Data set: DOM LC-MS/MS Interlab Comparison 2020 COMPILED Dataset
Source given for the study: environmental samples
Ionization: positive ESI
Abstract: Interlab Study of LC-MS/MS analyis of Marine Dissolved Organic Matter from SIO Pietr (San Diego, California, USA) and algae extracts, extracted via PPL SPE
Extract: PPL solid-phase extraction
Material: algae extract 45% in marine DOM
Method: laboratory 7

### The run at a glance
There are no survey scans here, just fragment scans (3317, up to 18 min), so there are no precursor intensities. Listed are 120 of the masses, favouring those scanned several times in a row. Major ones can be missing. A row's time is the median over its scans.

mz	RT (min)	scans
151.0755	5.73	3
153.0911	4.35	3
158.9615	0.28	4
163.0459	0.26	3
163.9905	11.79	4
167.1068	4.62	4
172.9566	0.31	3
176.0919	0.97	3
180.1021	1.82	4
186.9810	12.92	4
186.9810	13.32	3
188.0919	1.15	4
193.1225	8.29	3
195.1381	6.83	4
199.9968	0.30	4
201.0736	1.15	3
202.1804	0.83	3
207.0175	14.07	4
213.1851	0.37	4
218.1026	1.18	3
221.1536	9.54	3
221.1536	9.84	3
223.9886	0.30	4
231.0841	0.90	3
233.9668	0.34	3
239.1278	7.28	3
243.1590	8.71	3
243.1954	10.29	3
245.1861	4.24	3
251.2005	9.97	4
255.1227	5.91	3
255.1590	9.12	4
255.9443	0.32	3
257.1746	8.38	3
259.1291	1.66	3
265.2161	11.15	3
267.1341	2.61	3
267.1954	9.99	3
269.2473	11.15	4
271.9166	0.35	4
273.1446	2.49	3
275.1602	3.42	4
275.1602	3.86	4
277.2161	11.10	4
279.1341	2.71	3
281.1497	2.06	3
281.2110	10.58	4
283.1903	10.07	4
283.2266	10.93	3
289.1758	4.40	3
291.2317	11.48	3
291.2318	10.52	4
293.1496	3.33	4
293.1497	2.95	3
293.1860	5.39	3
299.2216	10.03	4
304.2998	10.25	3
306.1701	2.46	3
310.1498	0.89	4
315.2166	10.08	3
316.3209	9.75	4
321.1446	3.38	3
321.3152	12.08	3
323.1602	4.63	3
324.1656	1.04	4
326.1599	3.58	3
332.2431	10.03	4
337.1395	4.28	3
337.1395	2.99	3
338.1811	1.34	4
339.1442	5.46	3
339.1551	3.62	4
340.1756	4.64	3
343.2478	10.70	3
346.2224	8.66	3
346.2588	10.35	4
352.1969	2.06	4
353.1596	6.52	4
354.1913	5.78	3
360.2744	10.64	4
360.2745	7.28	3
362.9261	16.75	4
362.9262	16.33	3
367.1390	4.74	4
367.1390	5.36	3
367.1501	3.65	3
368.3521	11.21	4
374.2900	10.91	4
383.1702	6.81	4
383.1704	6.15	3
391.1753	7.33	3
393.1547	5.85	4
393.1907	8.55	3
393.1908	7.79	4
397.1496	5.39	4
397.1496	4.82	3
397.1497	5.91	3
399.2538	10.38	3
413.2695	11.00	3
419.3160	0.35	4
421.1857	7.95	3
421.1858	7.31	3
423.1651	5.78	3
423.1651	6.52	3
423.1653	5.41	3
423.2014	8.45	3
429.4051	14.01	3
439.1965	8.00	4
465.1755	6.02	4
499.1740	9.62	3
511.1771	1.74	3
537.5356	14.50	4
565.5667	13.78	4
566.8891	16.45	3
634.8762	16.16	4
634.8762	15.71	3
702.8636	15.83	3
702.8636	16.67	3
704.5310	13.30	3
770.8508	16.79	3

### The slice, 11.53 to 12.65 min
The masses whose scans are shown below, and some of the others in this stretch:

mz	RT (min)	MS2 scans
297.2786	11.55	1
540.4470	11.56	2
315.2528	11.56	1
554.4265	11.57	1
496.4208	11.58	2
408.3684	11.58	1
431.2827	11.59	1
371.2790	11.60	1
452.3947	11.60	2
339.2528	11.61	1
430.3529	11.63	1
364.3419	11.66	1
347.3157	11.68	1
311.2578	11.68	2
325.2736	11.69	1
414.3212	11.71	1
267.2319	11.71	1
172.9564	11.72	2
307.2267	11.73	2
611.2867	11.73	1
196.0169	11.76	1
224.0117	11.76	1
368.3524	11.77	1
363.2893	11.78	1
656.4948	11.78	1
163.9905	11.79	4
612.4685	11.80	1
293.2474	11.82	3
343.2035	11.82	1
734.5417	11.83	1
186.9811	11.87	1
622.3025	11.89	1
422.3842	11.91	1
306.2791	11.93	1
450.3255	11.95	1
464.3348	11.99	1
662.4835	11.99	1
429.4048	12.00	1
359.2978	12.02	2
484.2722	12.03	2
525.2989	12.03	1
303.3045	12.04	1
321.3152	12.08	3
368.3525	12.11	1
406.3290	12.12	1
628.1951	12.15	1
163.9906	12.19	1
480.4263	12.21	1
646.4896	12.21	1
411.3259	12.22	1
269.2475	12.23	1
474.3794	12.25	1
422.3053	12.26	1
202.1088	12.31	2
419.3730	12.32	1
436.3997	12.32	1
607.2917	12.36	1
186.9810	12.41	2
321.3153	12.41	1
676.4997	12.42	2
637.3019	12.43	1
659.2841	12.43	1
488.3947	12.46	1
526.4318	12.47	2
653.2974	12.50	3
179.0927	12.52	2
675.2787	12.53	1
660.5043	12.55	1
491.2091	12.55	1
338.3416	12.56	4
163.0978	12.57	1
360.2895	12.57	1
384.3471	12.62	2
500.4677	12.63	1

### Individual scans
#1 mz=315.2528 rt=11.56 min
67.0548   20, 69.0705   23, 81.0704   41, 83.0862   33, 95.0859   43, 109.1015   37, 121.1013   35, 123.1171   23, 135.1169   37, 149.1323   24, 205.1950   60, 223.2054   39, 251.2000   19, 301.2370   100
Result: C18H35O4+; most likely C18H34O4 as [M+H]+. No structure assigned. Estimated probability 0.99.
Peak assignments: 67.0548 = C5H7+; 69.0705 = C5H9+; 81.0704 = C6H9+; 83.0862 = C6H11+; 95.0859 = C7H11+; 109.1015 = C8H13+; 121.1013 = C9H13+; 123.1171 = C9H15+; 135.1169 = C10H15+; 149.1323 = C11H17+; 205.1950 = C15H25+; 223.2054 = C15H27O+

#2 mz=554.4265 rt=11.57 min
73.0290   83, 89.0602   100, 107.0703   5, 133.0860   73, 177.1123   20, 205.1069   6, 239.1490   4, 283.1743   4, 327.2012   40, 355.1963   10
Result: C28H60NO9+; most likely C28H56O9 as [M+NH4]+. No structure assigned. Estimated probability 0.95.
Peak assignments: 73.0290 = C3H5O2+; 89.0602 = C4H9O2+; 107.0703 = C4H11O3+; 133.0860 = C6H13O3+; 177.1123 = C8H17O4+; 205.1069 = C9H17O5+; 239.1490 = C10H23O6+; 355.1963 = C15H31O9+
Structure candidates for C28H56O9 [M+NH4]+, most likely first: 25% CCCCCCCCCCCCCC(=O)OCCOCCOCCOCCOCCOCCOCCO; 75% other

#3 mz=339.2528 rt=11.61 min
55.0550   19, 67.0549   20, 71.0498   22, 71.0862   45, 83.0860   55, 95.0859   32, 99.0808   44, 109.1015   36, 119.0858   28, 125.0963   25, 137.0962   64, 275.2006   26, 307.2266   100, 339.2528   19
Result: Ion formula C20H35O4+; adduct and structure open. Estimated probability 1.00.
Peak assignments: 55.0550 = C4H7+; 67.0549 = C5H7+; 71.0498 = C4H7O+; 71.0862 = C5H11+; 83.0860 = C6H11+; 95.0859 = C7H11+; 99.0808 = C6H11O+; 109.1015 = C8H13+; 119.0858 = C9H11+; 125.0963 = C8H13O+; 137.0962 = C9H13O+; 275.2006 = C18H27O2+; 339.2528 = precursor

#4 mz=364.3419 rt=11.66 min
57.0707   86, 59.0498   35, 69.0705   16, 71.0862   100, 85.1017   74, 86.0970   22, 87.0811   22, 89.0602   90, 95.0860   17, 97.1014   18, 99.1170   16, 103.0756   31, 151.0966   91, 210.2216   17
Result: Ion formula C20H46NO4+; adduct and structure open. Estimated probability 0.99.
Peak assignments: 57.0707 = C4H9+; 59.0498 = C3H7O+; 69.0705 = C5H9+; 71.0862 = C5H11+; 85.1017 = C6H13+; 87.0811 = C5H11O+; 95.0860 = C7H11+; 97.1014 = C7H13+; 99.1170 = C7H15+; 103.0756 = C5H11O2+; 151.0966 = C6H15O4+

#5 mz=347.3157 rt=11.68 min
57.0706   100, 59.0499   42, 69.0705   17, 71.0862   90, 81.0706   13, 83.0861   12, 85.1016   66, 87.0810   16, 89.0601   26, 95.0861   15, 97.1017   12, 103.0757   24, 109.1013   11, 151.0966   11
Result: C20H43O4+; most likely C20H42O4 as [M+H]+. No structure assigned. Estimated probability 0.96.
Peak assignments: 57.0706 = C4H9+; 59.0499 = C3H7O+; 69.0705 = C5H9+; 71.0862 = C5H11+; 81.0706 = C6H9+; 83.0861 = C6H11+; 85.1016 = C6H13+; 87.0810 = C5H11O+; 95.0861 = C7H11+; 97.1017 = C7H13+; 103.0757 = C5H11O2+; 109.1013 = C8H13+; 151.0966 = C6H15O4+

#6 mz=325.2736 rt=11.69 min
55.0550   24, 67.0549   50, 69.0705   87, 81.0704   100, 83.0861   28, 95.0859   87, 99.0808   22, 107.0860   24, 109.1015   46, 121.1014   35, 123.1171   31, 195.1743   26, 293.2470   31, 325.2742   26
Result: Level 3: related to FA 20:3;O2, with +H2 -O (-13.9793 Da). Ion C20H37O3+, neutral C20H36O3. Probably a carbonyl reduced to CH2; the site is not known. The scaffold is a hypothesis.
Peak assignments: 55.0550 = C4H7+; 67.0549 = C5H7+; 69.0705 = C5H9+; 81.0704 = C6H9+; 83.0861 = C6H11+; 95.0859 = C7H11+; 107.0860 = C8H11+; 109.1015 = C8H13+; 121.1014 = C9H13+; 123.1171 = C9H15+; 325.2742 = precursor

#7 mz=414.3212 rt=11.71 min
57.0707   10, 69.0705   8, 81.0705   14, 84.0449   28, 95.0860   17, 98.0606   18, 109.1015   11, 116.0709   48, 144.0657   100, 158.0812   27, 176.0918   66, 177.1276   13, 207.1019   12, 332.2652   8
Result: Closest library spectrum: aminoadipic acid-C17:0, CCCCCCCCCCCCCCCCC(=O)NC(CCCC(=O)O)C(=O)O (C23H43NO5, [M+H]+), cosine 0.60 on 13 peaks; too weak to name it. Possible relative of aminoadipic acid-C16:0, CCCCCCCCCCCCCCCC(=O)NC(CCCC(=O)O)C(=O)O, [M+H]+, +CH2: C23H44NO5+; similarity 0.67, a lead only. Ranked ion formulas (unconfirmed): C23H44NO5+ 0.87. Top candidate: [M+H]+ of C23H43NO5. If C23H44NO5+: fragment formulas: 207.1019 C12H15O3+, 177.1276 C12H17O+, 176.0918 C7H14NO4+, 158.0812 C7H12NO3+, 144.0657 C6H10NO3+, 116.0709 C5H10NO2+, 109.1015 C8H13+, 98.0606 C5H8NO+, 95.0860 C7H11+, 84.0449 C4H6NO+, 81.0705 C6H9+, 69.0705 C5H9+, 57.0707 C4H9+.

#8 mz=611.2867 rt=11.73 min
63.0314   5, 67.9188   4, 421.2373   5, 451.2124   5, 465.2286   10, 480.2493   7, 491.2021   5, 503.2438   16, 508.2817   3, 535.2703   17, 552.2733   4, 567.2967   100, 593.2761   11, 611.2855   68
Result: C35H39N4O6+; most likely C35H38N4O6 as [M+H]+. No structure assigned. Estimated probability 0.97. Likely class: Tetrapyrroles and derivatives.
Peak assignments: 451.2124 = C27H31O6+; 480.2493 = C27H34N3O5+; 503.2438 = C31H35O6+; 535.2703 = C33H35N4O3+; 567.2967 = C34H39N4O4+; 593.2761 = C35H37N4O5+; 611.2855 = precursor
Structure candidates for C35H38N4O6 [M+H]+, most likely first: 19% CCC1c2cc3[nH]c4c(c3C)C(=O)C(C(=O)O)c4c3nc(cc4[nH]c(cc(n2)C1C)c(C(C)=O)c4C)C(C)C3CCC(=O)OC; 4% CCC1c2cc3[nH]c4c(c3C)C(=O)C(C(=O)OC)c4c3nc(cc4[nH]c(cc(n2)C1C)c(C(C)=O)c4C)C(C)C3CCC(=O)O; 77% other

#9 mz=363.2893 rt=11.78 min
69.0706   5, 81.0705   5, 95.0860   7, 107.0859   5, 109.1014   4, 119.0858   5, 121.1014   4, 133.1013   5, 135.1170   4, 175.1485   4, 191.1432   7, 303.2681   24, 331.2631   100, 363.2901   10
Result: C23H39O3+; most likely C23H38O3 as [M+H]+. No structure assigned.

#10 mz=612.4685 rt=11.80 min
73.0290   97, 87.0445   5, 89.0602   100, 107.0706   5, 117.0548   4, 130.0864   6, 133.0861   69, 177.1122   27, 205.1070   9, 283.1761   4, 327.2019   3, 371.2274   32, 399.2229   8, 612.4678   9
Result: C31H66NO10+; most likely C31H62O10 as [M+NH4]+. No structure assigned. Estimated probability 0.93.
Peak assignments: 73.0290 = C3H5O2+; 87.0445 = C4H7O2+; 89.0602 = C4H9O2+; 107.0706 = C4H11O3+; 133.0861 = C6H13O3+; 177.1122 = C8H17O4+; 205.1070 = C9H17O5+; 283.1761 = C12H27O7+; 399.2229 = C17H35O10+; 612.4678 = precursor

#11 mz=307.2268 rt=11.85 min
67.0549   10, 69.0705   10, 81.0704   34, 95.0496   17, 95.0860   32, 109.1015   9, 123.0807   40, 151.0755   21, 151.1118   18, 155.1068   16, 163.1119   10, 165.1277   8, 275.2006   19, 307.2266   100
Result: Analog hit: FA 18:4 ethyl ester | [M+H]+ | delta +1.9793 | +O -CH2. So [M+H]+ of C19H30O3. The link is tentative.
Peak assignments: 67.0549 = C5H7+; 69.0705 = C5H9+; 81.0704 = C6H9+; 95.0496 = C6H7O+; 95.0860 = C7H11+; 109.1015 = C8H13+; 123.0807 = C8H11O+; 151.0755 = C9H11O2+; 151.1118 = C10H15O+; 163.1119 = C11H15O+; 165.1277 = C11H17O+; 307.2266 = precursor

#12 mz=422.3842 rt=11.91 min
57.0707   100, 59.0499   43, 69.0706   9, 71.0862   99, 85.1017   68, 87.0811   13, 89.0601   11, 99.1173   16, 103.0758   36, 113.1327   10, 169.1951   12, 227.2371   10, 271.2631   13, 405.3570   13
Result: C23H52NO5+; most likely C23H48O5 as [M+NH4]+. No structure assigned. Estimated probability 0.93.
Peak assignments: 57.0707 = C4H9+; 59.0499 = C3H7O+; 69.0706 = C5H9+; 71.0862 = C5H11+; 85.1017 = C6H13+; 87.0811 = C5H11O+; 99.1173 = C7H15+; 103.0758 = C5H11O2+; 113.1327 = C8H17+; 169.1951 = C12H25+; 227.2371 = C15H31O+

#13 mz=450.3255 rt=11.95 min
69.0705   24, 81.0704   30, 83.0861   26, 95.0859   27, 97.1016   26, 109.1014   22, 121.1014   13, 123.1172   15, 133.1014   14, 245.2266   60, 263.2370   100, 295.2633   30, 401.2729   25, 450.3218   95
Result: Small ions: 133.1014 C10H13+, 123.1172 C9H15+, 121.1014 C9H13+, 109.1014 C8H13+, 97.1016 C7H13+, 95.0859 C7H11+, 83.0861 C6H11+, 81.0704 C6H9+, 69.0705 C5H9+.

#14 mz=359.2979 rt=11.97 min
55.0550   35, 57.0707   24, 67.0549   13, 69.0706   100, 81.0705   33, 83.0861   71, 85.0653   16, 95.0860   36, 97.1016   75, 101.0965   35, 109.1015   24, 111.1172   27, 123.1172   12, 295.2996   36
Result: Small ions: 123.1172 C9H15+, 111.1172 C8H15+, 109.1015 C8H13+, 101.0965 C6H13O+, 97.1016 C7H13+, 95.0860 C7H11+, 85.0653 C5H9O+, 83.0861 C6H11+, 81.0705 C6H9+.

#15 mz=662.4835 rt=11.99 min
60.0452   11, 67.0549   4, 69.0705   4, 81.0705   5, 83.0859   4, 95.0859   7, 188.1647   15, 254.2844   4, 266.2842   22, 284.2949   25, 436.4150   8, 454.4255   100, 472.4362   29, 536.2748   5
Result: Best ion formula, uncertain: C35H68NO10+. Estimated probability 0.64.
Peak assignments: 60.0452 = C2H6NO+; 81.0705 = C6H9+; 95.0859 = C7H11+; 188.1647 = C10H22NO2+; 254.2844 = C17H36N+; 266.2842 = C18H36N+; 284.2949 = C18H38NO+; 436.4150 = C28H54NO2+; 454.4255 = C28H56NO3+; 472.4362 = C28H58NO4+

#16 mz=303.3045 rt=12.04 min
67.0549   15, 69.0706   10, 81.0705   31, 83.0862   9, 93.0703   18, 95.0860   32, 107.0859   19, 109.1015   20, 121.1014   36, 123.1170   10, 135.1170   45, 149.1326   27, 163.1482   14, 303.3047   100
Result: Ion formula C22H39+; adduct and structure open. Estimated probability 0.98.
Peak assignments: 67.0549 = C5H7+; 69.0706 = C5H9+; 81.0705 = C6H9+; 83.0862 = C6H11+; 93.0703 = C7H9+; 95.0860 = C7H11+; 107.0859 = C8H11+; 109.1015 = C8H13+; 121.1014 = C9H13+; 123.1170 = C9H15+; 135.1170 = C10H15+; 149.1326 = C11H17+; 163.1482 = C12H19+; 303.3047 = precursor
Structure candidates for C22H40O [M+H-H2O]+, most likely first: 5% 2-ethyl-3-[(2Z,5Z)-octadeca-2,5-dienyl]oxirane, CCCCCCCCCCCCC=CCC=CCC1OC1CC; 3% CCC=CCC=CCC=CC(O)CCCCCCCCCCC (in silico); 3% 2-dodecyl-3-[(2Z,5Z)-octa-2,5-dienyl]oxirane, CCC=CCC=CCC1OC1CCCCCCCCCCCC; 89% other

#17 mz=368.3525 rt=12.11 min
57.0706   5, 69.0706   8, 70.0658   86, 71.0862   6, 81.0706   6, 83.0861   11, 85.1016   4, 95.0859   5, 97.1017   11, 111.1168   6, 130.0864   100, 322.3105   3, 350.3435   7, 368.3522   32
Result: C23H46NO2+; most likely C23H45NO2 as [M+H]+. No structure assigned. Estimated probability 0.72.
Peak assignments: 57.0706 = C4H9+; 69.0706 = C5H9+; 70.0658 = C4H8N+; 71.0862 = C5H11+; 81.0706 = C6H9+; 83.0861 = C6H11+; 95.0859 = C7H11+; 97.1017 = C7H13+; 111.1168 = C8H15+; 130.0864 = C6H12NO2+; 350.3435 = C23H44NO+; 368.3522 = precursor

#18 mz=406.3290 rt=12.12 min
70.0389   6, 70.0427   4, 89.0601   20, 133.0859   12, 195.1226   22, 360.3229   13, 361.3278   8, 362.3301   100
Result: Ion formula C23H45NNaO3+; adduct and structure open. This ion alone may not settle the call. Some main peaks are unassigned, so the spectrum may be mixed.

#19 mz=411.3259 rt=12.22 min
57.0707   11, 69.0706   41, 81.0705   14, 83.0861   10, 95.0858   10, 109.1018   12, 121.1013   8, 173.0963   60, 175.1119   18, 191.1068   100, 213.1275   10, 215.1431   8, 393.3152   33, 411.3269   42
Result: [M+H]+ of C28H42O2; a weak lead is CC(C)C(C)C=CC(C)C1CCC2C3=C(CCC21C)C1(C)CCC(O)CC1=CC3=O or something close to it. Estimated probability 0.52.
Peak assignments: 57.0707 = C4H9+; 69.0706 = C5H9+; 81.0705 = C6H9+; 83.0861 = C6H11+; 95.0858 = C7H11+; 109.1018 = C8H13+; 121.1013 = C9H13+; 173.0963 = C12H13O+; 175.1119 = C12H15O+; 191.1068 = C12H15O2+; 213.1275 = C15H17O+; 215.1431 = C15H19O+; 393.3152 = C28H41O+; 411.3269 = precursor
Structure candidates, most likely first: 26% CC(C)C(C)C=CC(C)C1CCC2C3=C(CCC21C)C1(C)CCC(O)CC1=CC3=O as [M+H]+; 4% Ergosterol peroxide, CC(C)C(C)C=CC(C)C1CCC2C1(C)CCC1C23C=CC2(CC(O)CCC12C)OO3 as [M+H-H2O]+; 70% other

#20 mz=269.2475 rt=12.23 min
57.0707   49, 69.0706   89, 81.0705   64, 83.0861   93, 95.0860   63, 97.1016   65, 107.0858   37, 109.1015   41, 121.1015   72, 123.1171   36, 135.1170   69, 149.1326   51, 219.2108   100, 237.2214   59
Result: Ion formula C17H33O2+; adduct and structure open. Estimated probability 1.00.
Peak assignments: 57.0707 = C4H9+; 69.0706 = C5H9+; 81.0705 = C6H9+; 83.0861 = C6H11+; 95.0860 = C7H11+; 97.1016 = C7H13+; 107.0858 = C8H11+; 109.1015 = C8H13+; 121.1015 = C9H13+; 123.1171 = C9H15+; 135.1170 = C10H15+; 219.2108 = C16H27+; 237.2214 = C16H29O+
Structure candidates for C17H34O3 [M+H-H2O]+, most likely first: 7% methyl 7-hydroxyhexadecanoate, CCCCCCCCCC(O)CCCCCC(=O)OC; 7% methyl 10-hydroxyhexadecanoate, CCCCCCC(O)CCCCCCCCC(=O)OC; 6% methyl 8-hydroxyhexadecanoate, CCCCCCCCC(O)CCCCCCC(=O)OC; 5% methyl 6-hydroxyhexadecanoate, CCCCCCCCCCC(O)CCCCC(=O)OC; 3% methyl 9-hydroxyhexadecanoate, CCCCCCCC(O)CCCCCCCC(=O)OC; 72% other

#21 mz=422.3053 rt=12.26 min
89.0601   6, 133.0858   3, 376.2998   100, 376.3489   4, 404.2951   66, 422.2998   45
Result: Ion formula C28H40NO2+; adduct and structure open. Estimated probability 0.92.
Peak assignments: 376.2998 = C27H38N+; 404.2951 = C28H38NO+

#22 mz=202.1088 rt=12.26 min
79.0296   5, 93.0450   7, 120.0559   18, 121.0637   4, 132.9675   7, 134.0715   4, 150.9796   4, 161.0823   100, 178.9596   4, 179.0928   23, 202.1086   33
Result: Ion formula C10H12N5+; adduct and structure open. Estimated probability 1.00.
Peak assignments: 79.0296 = C4H3N2+; 93.0450 = C5H5N2+; 120.0559 = C6H6N3+; 134.0715 = C7H8N3+; 161.0823 = C8H9N4+; 202.1086 = precursor

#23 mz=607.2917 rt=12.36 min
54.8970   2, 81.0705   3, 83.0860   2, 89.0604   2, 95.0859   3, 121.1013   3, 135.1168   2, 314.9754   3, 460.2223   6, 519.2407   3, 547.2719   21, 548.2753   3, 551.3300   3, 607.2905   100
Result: Best ion formula, uncertain: C36H39N4O5+. Estimated probability 0.67.
Peak assignments: 81.0705 = C6H9+; 83.0860 = C6H11+; 95.0859 = C7H11+; 121.1013 = C9H13+; 135.1168 = C10H15+; 519.2407 = C32H31N4O3+; 547.2719 = C34H35N4O3+; 607.2905 = precursor

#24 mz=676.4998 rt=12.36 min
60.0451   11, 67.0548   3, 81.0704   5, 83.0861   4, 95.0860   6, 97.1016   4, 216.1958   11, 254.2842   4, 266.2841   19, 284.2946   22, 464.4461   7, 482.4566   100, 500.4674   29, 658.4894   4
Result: C36H70NO10+; most likely C36H69NO10 as [M+H]+. No structure assigned.

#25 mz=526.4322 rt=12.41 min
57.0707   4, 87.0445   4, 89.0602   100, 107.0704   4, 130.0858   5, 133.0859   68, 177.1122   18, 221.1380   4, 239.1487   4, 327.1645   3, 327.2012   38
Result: C27H60NO8+; most likely C27H56O8 as [M+NH4]+. No structure assigned. Estimated probability 0.98. Likely class: Organooxygen compounds.
Peak assignments: 57.0707 = C4H9+; 239.1487 = C10H23O6+
Structure candidates for C27H56O8 [M+NH4]+, most likely first: 19% CCCCCCCCCCCCCOCCOCCOCCOCCOCCOCCOCCO; 10% CCCCCCCCCCCC(C)OCCOCCOCCOCCOCCOCCOCCO (in silico); 71% other

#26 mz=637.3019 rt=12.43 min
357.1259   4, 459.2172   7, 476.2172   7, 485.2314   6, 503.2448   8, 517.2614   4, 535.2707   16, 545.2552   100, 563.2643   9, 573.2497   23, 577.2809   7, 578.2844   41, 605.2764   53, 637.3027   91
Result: C37H41N4O6+; most likely C37H40N4O6 as [M+H]+. No structure assigned. Estimated probability 0.98.
Peak assignments: 459.2172 = C29H31O5+; 535.2707 = C33H35N4O3+; 545.2552 = C34H33N4O3+; 573.2497 = C35H33N4O4+; 577.2809 = C35H37N4O4+; 605.2764 = C36H37N4O5+; 637.3027 = precursor
Structure candidates for C37H40N4O6 [M+H]+, most likely first: 26% C=Cc1c(C)c2cc3nc(c(CC(=O)OC)c4nc(cc5[nH]c(cc1[nH]2)c(C)c5CC)C(C)=C4C(=O)OC)C(=CCC(=O)OC)C3C; 3% C=Cc1c(C)c2cc3nc(c(CCC(=O)OC)c4nc(cc5[nH]c(cc1[nH]2)c(C)c5CC)C(C)=C4C(=O)OC)C(CCC(=O)O)=C3C; 71% other

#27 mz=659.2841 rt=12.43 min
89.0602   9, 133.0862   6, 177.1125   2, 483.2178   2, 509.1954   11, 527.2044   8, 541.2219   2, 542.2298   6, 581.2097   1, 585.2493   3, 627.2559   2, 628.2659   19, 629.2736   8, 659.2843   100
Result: Elutes with scan 26, and together they fit one molecule, C37H40N4O6, as [M+H]+ there and [M+Na]+ here. That would make the ion C37H40N4NaO6+.
Peak assignments: 527.2044 = C28H30N3NaO6+•; 541.2219 = C32H30N4NaO3+; 542.2298 = C31H32N3O6+; 585.2493 = C34H34N4NaO4+; 628.2659 = C36H37N4NaO5+•; 629.2736 = C36H38N4NaO5+; 659.2843 = precursor

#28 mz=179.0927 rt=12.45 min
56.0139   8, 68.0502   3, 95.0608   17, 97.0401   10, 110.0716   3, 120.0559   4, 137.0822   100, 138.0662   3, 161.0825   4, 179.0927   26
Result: Ion formula C8H11N4O+; adduct and structure open. Estimated probability 1.00.
Peak assignments: 56.0139 = C2H2NO+; 95.0608 = C5H7N2+; 97.0401 = C4H5N2O+; 137.0822 = C6H9N4+; 179.0927 = precursor

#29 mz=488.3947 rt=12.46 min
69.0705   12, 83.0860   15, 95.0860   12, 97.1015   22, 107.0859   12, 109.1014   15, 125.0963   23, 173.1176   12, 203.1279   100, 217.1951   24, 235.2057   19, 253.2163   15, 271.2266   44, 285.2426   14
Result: C27H54NO6+; most likely C27H50O6 as [M+NH4]+. No structure assigned. Estimated probability 0.96. Likely class: Fatty Acyls.
Peak assignments: 69.0705 = C5H9+; 83.0860 = C6H11+; 95.0860 = C7H11+; 97.1015 = C7H13+; 107.0859 = C8H11+; 109.1014 = C8H13+; 125.0963 = C8H13O+; 173.1176 = C9H17O3+; 203.1279 = C10H19O4+; 217.1951 = C16H25+; 235.2057 = C16H27O+; 253.2163 = C16H29O2+; 271.2266 = C16H31O3+; 285.2426 = C17H33O3+

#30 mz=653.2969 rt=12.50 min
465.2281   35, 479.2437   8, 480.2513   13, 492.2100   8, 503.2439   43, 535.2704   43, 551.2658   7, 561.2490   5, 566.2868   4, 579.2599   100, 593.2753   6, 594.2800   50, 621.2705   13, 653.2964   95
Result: C37H41N4O7+; most likely C37H40N4O7 as [M+H]+. No structure assigned.

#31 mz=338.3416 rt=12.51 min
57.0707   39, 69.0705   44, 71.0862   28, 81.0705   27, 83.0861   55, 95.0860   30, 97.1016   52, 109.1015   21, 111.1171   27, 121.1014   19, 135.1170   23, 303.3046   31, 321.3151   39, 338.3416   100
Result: Ion formula C22H44NO+; adduct and structure open. Estimated probability 1.00. Likely class: Fatty Acyls.
Peak assignments: 57.0707 = C4H9+; 69.0705 = C5H9+; 71.0862 = C5H11+; 81.0705 = C6H9+; 83.0861 = C6H11+; 95.0860 = C7H11+; 97.1016 = C7H13+; 109.1015 = C8H13+; 111.1171 = C8H15+; 121.1014 = C9H13+; 135.1170 = C10H15+; 303.3046 = C22H39+; 321.3151 = C22H41O+; 338.3416 = precursor

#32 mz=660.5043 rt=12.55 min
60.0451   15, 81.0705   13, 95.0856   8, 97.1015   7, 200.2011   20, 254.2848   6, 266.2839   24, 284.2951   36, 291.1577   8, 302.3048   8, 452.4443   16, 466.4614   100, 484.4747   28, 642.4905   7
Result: C36H70NO9+; most likely C36H69NO9 as [M+H]+. No structure assigned.

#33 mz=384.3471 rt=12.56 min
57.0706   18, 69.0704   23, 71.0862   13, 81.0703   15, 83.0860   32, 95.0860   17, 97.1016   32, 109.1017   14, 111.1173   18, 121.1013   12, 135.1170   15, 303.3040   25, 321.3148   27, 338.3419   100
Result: C23H46NO3+; most likely C23H45NO3 as [M+H]+. No structure assigned. Estimated probability 0.96.
Peak assignments: 57.0706 = C4H9+; 69.0704 = C5H9+; 71.0862 = C5H11+; 81.0703 = C6H9+; 83.0860 = C6H11+; 95.0860 = C7H11+; 97.1016 = C7H13+; 109.1017 = C8H13+; 111.1173 = C8H15+; 121.1013 = C9H13+; 135.1170 = C10H15+; 338.3419 = C22H44NO+
Structure candidates for C23H45NO3 [M+H]+, most likely first: 14% 23-amino-23-oxotricosanoic acid, NC(=O)CCCCCCCCCCCCCCCCCCCCCC(=O)O; 86% other

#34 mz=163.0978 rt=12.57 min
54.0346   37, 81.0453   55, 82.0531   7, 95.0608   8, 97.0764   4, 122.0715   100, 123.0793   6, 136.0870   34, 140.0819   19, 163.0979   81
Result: Ion formula C8H11N4+; adduct and structure open. Estimated probability 1.00.
Peak assignments: 54.0346 = C3H4N+; 81.0453 = C4H5N2+; 95.0608 = C5H7N2+; 122.0715 = C6H8N3+; 136.0870 = C7H10N3+; 163.0979 = precursor

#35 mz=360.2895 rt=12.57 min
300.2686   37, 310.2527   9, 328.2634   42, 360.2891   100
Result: Ion formula C23H38NO2+; adduct and structure open. Estimated probability 0.99.
Peak assignments: 300.2686 = C21H34N+; 328.2634 = C22H34NO+; 360.2891 = precursor

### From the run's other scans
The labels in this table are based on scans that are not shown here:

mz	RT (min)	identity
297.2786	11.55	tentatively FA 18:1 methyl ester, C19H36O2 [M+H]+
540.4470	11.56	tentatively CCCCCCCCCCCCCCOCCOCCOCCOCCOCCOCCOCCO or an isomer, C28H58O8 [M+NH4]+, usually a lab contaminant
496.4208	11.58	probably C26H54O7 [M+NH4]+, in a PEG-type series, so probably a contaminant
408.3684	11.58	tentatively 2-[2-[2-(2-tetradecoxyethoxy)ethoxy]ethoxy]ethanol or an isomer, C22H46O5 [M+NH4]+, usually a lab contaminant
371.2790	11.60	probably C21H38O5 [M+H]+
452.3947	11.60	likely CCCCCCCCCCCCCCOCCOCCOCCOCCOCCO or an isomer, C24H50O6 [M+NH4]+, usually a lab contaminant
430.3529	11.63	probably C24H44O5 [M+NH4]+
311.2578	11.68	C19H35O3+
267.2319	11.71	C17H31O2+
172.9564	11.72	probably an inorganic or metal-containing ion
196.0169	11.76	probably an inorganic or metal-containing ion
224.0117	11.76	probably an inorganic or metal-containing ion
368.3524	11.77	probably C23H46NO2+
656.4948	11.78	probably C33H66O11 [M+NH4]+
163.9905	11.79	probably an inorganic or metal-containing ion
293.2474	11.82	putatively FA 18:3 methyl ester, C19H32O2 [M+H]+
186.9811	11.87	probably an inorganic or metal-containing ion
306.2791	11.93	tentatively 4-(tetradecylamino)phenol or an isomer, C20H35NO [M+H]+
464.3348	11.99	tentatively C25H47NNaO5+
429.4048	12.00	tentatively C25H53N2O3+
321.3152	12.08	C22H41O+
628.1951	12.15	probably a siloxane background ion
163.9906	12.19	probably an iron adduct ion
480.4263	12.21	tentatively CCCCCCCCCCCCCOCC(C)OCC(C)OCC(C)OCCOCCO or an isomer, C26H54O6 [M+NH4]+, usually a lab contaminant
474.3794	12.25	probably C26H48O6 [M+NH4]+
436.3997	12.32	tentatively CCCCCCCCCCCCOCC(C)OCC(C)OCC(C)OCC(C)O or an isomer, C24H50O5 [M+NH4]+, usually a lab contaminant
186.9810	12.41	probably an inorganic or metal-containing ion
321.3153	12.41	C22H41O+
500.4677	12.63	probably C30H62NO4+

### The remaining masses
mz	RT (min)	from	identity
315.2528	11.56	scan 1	probably C18H34O4 [M+H]+
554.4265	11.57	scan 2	probably C28H56O9 [M+NH4]+
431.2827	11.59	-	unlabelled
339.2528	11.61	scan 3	C20H35O4+
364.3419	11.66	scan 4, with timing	probably [M+NH4]+ of the molecule that gives 347.3157 (C20H42O4)
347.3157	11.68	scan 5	probably C20H42O4 [M+H]+
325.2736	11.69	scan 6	C20H37O3+
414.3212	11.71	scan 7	unlabelled
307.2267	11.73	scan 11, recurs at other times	probably C19H30O3 [M+H]+ (perhaps background, or a peak's tail)
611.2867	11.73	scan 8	probably C35H38N4O6 [M+H]+
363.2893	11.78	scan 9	probably C23H38O3 [M+H]+
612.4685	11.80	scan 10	probably C31H62O10 [M+NH4]+
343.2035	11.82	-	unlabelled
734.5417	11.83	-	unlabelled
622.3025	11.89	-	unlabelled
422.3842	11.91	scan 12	probably C23H48O5 [M+NH4]+
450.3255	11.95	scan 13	unlabelled
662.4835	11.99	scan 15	tentatively C35H68NO10+
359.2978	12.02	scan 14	unlabelled
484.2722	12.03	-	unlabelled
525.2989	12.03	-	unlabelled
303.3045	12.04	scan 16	C22H39+
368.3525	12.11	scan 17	probably C23H45NO2 [M+H]+
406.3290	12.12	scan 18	probably C23H45NNaO3+ (the spectrum may be mixed)
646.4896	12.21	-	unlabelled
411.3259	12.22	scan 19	tentatively CC(C)C(C)C=CC(C)C1CCC2C3=C(CCC21C)C1(C)CCC(O)CC1=CC3=O or an isomer, C28H42O2 [M+H]+
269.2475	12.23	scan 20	C17H33O2+
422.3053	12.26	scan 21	C28H40NO2+
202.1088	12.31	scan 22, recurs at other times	C10H12N5+ (perhaps background, or a peak's tail)
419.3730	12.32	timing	probably [M+H]+ of the molecule that gives 436.3997 (tentatively CCCCCCCCCCCCOCC(C)OCC(C)OCC(C)OCC(C)O or an isomer), usually a lab contaminant
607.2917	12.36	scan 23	tentatively C36H39N4O5+
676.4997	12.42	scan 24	probably C36H69NO10 [M+H]+
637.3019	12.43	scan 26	probably C37H40N4O6 [M+H]+
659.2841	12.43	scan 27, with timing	probably [M+Na]+ of the molecule that gives 637.3019 (C37H40N4O6)
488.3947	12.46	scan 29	probably C27H50O6 [M+NH4]+
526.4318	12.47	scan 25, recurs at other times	probably C27H56O8 [M+NH4]+ (perhaps background, or a peak's tail)
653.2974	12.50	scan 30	probably C37H40N4O7 [M+H]+
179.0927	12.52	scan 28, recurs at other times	C8H11N4O+ (perhaps background, or a peak's tail)
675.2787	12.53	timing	probably [M+Na]+ of the molecule that gives 653.2974 (C37H40N4O7)
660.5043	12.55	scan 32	probably C36H69NO9 [M+H]+
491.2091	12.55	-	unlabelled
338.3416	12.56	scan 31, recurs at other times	C22H44NO+ (perhaps background, or a peak's tail)
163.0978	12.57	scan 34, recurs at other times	C8H11N4+ (perhaps background, or a peak's tail)
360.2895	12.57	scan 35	C23H38NO2+
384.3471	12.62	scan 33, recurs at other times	probably C23H45NO3 [M+H]+ (perhaps background, or a peak's tail)

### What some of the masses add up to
- At 11.68 min, 2 masses probably come from one molecule, C20H42O4: 347.3157 [M+H]+ and 364.3419 [M+NH4]+.
- At 12.32 min, 2 masses probably come from one molecule, tentatively CCCCCCCCCCCCOCC(C)OCC(C)OCC(C)OCC(C)O or an isomer (C24H50O5), usually a lab contaminant: 436.3997 [M+NH4]+ and 419.3730 [M+H]+.
- At 12.43 min, 2 masses probably come from one molecule, C37H40N4O6: 637.3019 [M+H]+ and 659.2841 [M+Na]+.
- At 12.50 min, 2 masses probably come from one molecule, C37H40N4O7: 653.2974 [M+H]+ and 675.2787 [M+Na]+.